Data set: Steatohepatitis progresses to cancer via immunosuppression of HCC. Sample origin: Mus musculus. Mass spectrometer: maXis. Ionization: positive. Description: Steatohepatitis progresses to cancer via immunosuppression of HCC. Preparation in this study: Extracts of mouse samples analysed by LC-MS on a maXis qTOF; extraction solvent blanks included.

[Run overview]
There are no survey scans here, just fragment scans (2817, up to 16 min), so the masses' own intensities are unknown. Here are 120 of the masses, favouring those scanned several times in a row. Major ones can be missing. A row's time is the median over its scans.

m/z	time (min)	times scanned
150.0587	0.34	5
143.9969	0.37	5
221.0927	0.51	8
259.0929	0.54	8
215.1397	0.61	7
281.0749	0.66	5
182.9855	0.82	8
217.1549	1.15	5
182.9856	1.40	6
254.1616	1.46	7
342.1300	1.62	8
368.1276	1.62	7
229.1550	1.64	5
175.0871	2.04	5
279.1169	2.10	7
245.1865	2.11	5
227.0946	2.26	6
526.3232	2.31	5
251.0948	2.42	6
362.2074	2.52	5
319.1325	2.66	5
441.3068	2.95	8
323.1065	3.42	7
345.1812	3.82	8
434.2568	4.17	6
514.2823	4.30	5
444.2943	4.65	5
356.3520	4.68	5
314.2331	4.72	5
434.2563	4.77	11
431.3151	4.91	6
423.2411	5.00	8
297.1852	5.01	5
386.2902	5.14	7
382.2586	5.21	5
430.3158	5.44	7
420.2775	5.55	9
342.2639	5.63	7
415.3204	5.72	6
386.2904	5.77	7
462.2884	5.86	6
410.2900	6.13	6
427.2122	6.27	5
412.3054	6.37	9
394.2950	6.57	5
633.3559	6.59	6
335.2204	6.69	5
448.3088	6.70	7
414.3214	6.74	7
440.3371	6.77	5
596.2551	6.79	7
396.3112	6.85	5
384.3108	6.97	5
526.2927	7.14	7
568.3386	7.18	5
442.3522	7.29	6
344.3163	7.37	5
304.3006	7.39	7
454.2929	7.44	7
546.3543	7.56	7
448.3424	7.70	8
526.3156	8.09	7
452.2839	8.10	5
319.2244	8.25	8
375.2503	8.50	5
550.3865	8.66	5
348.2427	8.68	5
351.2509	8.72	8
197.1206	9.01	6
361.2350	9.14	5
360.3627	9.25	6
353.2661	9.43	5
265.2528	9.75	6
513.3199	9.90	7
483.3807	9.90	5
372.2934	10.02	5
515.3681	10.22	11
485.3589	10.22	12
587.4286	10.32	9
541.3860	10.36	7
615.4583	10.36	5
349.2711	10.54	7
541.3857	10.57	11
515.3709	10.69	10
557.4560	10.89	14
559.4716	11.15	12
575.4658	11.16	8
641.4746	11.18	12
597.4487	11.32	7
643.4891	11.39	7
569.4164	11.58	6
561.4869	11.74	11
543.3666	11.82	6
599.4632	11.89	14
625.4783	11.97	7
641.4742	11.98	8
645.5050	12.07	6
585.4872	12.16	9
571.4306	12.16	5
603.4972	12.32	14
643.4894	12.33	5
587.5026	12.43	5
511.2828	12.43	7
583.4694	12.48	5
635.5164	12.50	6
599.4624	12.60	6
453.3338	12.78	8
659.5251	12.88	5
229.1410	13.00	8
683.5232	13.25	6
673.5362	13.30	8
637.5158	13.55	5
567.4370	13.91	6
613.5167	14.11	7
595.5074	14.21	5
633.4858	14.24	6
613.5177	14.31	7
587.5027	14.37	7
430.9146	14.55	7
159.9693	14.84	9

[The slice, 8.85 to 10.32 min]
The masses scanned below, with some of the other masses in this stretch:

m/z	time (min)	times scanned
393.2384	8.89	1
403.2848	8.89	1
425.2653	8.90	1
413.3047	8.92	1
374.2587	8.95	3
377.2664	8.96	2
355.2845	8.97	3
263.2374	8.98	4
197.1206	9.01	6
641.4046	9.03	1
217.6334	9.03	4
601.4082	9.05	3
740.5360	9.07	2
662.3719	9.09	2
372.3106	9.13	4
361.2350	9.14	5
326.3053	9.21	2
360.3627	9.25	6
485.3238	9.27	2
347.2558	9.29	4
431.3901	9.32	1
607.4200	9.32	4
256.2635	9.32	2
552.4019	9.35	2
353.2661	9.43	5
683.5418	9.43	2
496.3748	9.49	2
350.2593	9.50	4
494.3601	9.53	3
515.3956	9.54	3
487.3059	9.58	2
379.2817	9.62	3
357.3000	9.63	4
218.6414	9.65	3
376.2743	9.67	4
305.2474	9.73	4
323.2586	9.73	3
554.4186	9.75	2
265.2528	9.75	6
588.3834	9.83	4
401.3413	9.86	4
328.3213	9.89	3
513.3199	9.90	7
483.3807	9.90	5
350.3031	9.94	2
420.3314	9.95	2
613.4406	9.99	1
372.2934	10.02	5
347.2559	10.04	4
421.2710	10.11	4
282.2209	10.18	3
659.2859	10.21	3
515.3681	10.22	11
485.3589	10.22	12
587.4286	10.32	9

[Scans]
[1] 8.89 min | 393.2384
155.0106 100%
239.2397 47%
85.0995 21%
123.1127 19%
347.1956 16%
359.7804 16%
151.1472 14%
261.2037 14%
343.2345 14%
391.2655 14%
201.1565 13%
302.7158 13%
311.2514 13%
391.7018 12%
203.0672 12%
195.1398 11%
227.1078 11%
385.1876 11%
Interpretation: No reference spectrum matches. Formula: undetermined. Precursor loses C2H6O to 347.1956. Small ions: 151.1472 C11H19+.

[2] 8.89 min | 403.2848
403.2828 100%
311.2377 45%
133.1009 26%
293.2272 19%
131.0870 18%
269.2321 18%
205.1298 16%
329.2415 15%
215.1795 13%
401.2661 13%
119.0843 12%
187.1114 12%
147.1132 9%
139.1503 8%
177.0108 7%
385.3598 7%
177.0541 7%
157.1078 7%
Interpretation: The ion is C25H39O4+.

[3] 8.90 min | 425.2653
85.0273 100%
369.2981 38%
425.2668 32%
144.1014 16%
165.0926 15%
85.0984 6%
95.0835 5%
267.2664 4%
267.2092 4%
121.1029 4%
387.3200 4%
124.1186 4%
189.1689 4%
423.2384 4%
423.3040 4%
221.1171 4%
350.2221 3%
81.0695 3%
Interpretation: Tentative composition C25H38NaO4+. Another ion of the same compound would help confirm this.

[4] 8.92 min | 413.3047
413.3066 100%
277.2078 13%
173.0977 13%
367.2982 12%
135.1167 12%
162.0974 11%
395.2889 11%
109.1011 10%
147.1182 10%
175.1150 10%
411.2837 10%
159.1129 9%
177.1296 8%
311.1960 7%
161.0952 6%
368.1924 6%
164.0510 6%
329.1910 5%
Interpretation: Tentative composition C27H41O3+.

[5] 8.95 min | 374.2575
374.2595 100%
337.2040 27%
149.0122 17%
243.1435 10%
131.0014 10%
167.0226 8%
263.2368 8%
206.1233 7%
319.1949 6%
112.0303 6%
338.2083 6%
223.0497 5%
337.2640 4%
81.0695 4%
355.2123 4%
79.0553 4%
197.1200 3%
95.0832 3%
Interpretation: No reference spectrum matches. Formula: undetermined. Small ions: 81.0695 C6H9+.

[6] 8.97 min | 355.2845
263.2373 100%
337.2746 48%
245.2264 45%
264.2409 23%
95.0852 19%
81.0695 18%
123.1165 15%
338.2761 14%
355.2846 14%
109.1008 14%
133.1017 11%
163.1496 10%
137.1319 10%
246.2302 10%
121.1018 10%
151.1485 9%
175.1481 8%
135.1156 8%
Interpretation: MG 18:2, C21H38O4, [M+H]+ (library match). Double-bond position and branching are not determined. (monoacylglycerol).
Assigned peaks:
81.0695: C6H9+
95.0852: C7H11+
109.1008: C8H13+
121.1018: C9H13+
123.1165: C9H15+
133.1017: C10H13+
137.1319: C10H17+
151.1485: C11H19+
175.1481: C13H19+
245.2264: C18H29+
263.2373: C18H31O+ loss of C3H8O3
337.2746: C21H37O3+ loss of H2O
355.2846: precursor

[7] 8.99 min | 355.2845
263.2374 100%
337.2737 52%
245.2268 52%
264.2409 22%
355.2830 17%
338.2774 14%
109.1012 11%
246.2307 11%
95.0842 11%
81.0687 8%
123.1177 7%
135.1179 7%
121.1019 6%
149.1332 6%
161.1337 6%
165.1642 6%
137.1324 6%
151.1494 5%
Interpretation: Lipid MG 18:2 (C21H38O4, [M+H]+), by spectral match. Class: monoacylglycerol.
Assigned peaks:
109.1012: C8H13+
121.1019: C9H13+
123.1177: C9H15+
137.1324: C10H17+
149.1332: C11H17+
165.1642: C12H21+
245.2268: C18H29+
263.2374: C18H31O+ loss of C3H8O3
337.2737: C21H37O3+ loss of H2O
355.2830: precursor

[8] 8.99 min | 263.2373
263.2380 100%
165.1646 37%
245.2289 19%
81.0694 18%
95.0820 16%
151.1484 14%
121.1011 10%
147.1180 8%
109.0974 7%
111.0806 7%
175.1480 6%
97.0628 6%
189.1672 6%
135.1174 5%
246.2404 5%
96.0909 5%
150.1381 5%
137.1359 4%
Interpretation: The ion is C18H31O+. May be an in-source fragment. (p = 1.00).
Assigned peaks:
81.0694: C6H9+
111.0806: C7H11O+
121.1011: C9H13+
135.1174: C10H15+
151.1484: C11H19+
165.1646: C12H21+ loss of C6H10O
175.1480: C13H19+ loss of C5H12O
263.2380: precursor

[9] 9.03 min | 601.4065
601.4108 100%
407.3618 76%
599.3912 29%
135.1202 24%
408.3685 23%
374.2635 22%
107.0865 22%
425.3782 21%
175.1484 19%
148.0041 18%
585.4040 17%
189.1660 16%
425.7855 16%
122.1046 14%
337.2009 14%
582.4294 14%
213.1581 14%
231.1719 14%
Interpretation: Tentative composition C36H57O7+. A better scan would help confirm this.

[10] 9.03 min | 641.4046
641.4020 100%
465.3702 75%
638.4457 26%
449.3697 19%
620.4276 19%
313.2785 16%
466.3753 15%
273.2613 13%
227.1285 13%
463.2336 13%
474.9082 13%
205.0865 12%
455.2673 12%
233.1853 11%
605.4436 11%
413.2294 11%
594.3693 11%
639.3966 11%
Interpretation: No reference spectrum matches. Formula: undetermined. Precursor loses C6H8O6 to 465.3702.

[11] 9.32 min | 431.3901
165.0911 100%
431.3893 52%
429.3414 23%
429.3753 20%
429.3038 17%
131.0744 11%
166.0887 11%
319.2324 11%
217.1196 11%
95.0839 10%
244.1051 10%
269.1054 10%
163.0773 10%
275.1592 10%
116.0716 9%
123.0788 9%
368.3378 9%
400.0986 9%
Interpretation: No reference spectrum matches. Tentative formulas, best first: C29H51O2+ 0.11.

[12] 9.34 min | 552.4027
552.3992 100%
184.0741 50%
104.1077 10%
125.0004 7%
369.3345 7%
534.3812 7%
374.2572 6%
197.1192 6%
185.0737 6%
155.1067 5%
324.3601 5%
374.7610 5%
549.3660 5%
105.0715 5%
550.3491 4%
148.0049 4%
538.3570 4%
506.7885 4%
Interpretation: Lipid: LPC 20:0 (C28H58NO7P, [M+H]+).
Assigned peaks:
104.1077: C5H14NO+
125.0004: C2H6O4P+
155.1067: C9H15O2+
184.0741: C5H15NO4P+
197.1192: C14H15N+•
369.3345: C23H45O3+
552.3992: precursor

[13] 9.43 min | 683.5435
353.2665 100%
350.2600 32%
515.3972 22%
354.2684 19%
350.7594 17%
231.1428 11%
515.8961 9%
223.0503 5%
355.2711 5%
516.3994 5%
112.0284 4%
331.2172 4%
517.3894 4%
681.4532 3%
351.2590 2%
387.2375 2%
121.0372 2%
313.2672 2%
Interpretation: The ion is C38H76NaO8+. (p = 0.99).
Assigned peaks:
515.3972: C29H55O7+

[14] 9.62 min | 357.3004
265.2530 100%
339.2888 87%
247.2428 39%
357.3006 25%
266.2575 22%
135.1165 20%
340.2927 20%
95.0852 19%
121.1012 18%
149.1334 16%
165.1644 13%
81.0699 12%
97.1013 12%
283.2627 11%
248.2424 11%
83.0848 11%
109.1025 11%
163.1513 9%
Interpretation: C21H40O4, seen as [M+H]+: MG 18:1. Class: monoacylglycerol.
Assigned peaks:
81.0699: C6H9+
83.0848: C6H11+
95.0852: C7H11+
97.1013: C7H13+
121.1012: C9H13+
135.1165: C10H15+
149.1334: C11H17+
165.1644: C12H21+
247.2428: C18H31+
265.2530: C18H33O+ loss of C3H8O3
283.2627: C18H35O2+ loss of C3H6O2
339.2888: C21H39O3+ loss of H2O

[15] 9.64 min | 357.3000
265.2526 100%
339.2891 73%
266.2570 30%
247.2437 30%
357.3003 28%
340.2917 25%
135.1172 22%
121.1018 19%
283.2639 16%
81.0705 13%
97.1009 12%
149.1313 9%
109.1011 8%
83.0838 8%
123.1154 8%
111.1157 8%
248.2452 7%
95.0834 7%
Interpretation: MG 18:1, C21H40O4, [M+H]+ (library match). Belongs to monoacylglycerol.
Assigned peaks:
81.0705: C6H9+
97.1009: C7H13+
109.1011: C8H13+
121.1018: C9H13+
135.1172: C10H15+
265.2526: C18H33O+ loss of C3H8O3
283.2639: C18H35O2+ loss of C3H6O2
339.2891: C21H39O3+ loss of H2O
357.3003: precursor

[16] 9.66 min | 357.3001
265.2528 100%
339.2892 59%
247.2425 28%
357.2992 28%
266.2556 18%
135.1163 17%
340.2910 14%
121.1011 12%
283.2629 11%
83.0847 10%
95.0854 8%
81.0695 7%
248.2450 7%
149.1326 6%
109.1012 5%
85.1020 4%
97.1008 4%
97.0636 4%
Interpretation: Lipid MG 18:1 (C21H40O4, [M+H]+), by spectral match. Compound class: monoacylglycerol.
Assigned peaks:
81.0695: C6H9+
83.0847: C6H11+
85.1020: C6H13+
95.0854: C7H11+
97.1008: C7H13+
109.1012: C8H13+
121.1011: C9H13+
135.1163: C10H15+
149.1326: C11H17+
247.2425: C18H31+
265.2528: C18H33O+ loss of C3H8O3
283.2629: C18H35O2+ loss of C3H6O2
339.2892: C21H39O3+ loss of H2O
357.2992: precursor

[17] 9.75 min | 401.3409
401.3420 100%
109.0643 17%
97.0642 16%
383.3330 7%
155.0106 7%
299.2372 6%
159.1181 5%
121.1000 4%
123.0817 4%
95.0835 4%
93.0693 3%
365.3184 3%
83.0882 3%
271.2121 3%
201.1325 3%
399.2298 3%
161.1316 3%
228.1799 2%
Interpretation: The ion is C27H45O2+. (p = 0.95). Likely class: Steroids and steroid derivatives.
Assigned peaks:
93.0693: C7H9+
97.0642: C6H9O+
109.0643: C7H9O+
161.1316: C12H17+
299.2372: C21H31O+
365.3184: C27H41+ loss of 2 H2O
383.3330: C27H43O+ loss of H2O
401.3420: precursor
Candidates for C27H44O2 [M+H]+, with the chance of each:
CCC(CCC(C)(C)O)C1CCC2C3CCC4=CC(=O)CCC4(C)C3CCC12C, p=0.04
7-alpha-hydroxy-4-cholesten-3-one, CC(C)CCCC(C)C1CCC2C3C(O)CC4=CC(=O)CCC4(C)C3CCC12C, p=0.04
CC(C)CC(O)CC(C)C1CCC2C3CCC4=CC(=O)CCC4(C)C3CCC12C, p=0.04
CC(C)CCCC(C)C1(O)CCC2C3CCC4=CC(=O)CCC4(C)C3CCC21C, p=0.03
something else, p=0.85

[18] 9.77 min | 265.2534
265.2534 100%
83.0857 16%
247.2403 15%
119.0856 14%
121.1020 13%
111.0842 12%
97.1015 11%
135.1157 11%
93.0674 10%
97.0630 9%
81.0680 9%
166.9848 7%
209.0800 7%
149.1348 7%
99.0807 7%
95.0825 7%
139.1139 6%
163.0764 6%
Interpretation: Likely formula C18H32O ([M+H]+, ion C18H33O+).

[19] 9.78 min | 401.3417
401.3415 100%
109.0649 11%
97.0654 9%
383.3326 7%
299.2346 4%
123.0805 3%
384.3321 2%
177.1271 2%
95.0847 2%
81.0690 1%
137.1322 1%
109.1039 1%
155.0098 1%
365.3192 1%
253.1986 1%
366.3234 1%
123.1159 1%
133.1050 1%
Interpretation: The ion is C27H45O2+. (p = 1.00). Likely class: Steroids and steroid derivatives.
Assigned peaks:
81.0690: C6H9+
95.0847: C7H11+
97.0654: C6H9O+
109.0649: C7H9O+
123.0805: C8H11O+
123.1159: C9H15+
137.1322: C10H17+
177.1271: C12H17O+
365.3192: C27H41+ loss of 2 H2O
383.3326: C27H43O+ loss of H2O
401.3415: precursor

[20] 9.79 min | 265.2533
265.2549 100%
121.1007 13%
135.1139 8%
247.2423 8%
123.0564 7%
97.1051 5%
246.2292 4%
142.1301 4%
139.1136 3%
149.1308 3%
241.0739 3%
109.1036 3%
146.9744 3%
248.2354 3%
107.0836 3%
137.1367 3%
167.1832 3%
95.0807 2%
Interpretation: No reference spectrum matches. Formula: undetermined. Precursor loses H2O to 247.2423. Small ions: 121.1007 C9H13+.

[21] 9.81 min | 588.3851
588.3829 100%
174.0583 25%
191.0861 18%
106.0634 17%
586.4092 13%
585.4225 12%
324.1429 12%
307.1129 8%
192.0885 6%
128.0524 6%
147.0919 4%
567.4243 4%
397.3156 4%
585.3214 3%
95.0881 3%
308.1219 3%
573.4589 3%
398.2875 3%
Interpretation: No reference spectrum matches. Formula: undetermined. Small ions: 147.0919 C9H11N2+.

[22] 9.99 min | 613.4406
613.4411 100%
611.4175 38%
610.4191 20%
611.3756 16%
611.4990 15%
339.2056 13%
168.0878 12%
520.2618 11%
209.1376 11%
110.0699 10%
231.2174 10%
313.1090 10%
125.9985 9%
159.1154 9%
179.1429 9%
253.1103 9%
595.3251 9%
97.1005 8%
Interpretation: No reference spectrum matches. Formula: undetermined. Small ions: 97.1005 C7H13+.

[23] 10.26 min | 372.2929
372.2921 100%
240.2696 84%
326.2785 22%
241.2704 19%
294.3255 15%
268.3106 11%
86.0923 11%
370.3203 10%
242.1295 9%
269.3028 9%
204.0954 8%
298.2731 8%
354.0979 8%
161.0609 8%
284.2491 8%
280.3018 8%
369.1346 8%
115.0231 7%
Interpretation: Tentative composition C21H42NO2S+. A better scan would help confirm this.

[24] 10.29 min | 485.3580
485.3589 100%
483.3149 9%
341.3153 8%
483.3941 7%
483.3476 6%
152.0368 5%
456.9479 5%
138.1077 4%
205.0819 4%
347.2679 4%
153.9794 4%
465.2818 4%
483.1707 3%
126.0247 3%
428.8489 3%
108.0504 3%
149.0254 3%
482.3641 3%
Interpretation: Tentative composition C29H50NaO4+. Another ion of the same compound would help confirm this.

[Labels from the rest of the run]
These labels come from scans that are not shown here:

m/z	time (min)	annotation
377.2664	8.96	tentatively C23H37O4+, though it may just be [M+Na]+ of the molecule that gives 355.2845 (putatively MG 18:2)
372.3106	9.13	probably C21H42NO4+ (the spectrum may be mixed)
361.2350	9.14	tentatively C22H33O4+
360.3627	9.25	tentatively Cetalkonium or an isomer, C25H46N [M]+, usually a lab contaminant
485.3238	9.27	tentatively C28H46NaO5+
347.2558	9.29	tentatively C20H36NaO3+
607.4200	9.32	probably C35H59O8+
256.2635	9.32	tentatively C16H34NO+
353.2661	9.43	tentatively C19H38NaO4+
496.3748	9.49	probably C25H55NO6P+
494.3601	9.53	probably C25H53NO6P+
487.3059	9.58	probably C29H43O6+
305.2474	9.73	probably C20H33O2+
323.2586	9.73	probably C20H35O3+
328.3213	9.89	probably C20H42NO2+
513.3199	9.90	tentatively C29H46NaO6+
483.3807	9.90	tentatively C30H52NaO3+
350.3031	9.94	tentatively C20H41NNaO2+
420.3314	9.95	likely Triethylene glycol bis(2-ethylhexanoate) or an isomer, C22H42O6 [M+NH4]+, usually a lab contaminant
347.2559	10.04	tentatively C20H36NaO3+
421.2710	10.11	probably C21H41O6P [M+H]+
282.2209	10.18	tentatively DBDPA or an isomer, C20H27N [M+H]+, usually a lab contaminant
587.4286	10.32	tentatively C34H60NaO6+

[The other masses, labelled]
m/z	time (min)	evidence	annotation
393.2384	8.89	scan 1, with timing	probably [M+K]+ of the molecule that gives 355.2845 (putatively MG 18:2)
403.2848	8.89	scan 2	probably C25H39O4+
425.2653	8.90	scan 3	tentatively C25H38NaO4+
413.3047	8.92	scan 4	tentatively C27H41O3+
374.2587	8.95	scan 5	unknown
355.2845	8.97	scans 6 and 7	putatively MG 18:2, C21H38O4 [M+H]+
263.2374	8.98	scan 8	C18H31O+
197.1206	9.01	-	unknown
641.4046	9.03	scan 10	unknown
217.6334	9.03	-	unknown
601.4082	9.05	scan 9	tentatively C36H57O7+
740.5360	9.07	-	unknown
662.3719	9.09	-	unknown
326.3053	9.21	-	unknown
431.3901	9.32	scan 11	unknown
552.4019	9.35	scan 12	LPC 20:0, C28H58NO7P [M+H]+
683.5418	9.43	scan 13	C38H76NaO8+
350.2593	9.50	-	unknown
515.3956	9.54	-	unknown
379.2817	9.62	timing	probably [M+Na]+ of the molecule that gives 357.3000 (putatively MG 18:1)
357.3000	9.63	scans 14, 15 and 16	putatively MG 18:1, C21H40O4 [M+H]+
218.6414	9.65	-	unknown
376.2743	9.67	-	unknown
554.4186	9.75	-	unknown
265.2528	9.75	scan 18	probably C18H32O [M+H]+
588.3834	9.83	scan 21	unknown
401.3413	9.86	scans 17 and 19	C27H45O2+
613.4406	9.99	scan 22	unknown
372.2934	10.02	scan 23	tentatively C21H42NO2S+
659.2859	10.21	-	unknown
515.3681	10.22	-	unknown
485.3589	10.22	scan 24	tentatively C29H50NaO4+

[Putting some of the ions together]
- At 8.97 min, 2 masses probably come from one molecule, putatively MG 18:2 (C21H38O4): 355.2845 [M+H]+ and 393.2384 [M+K]+.
- At 9.63 min, 2 masses probably come from one molecule, putatively MG 18:1 (C21H40O4): 357.3000 [M+H]+ and 379.2817 [M+Na]+.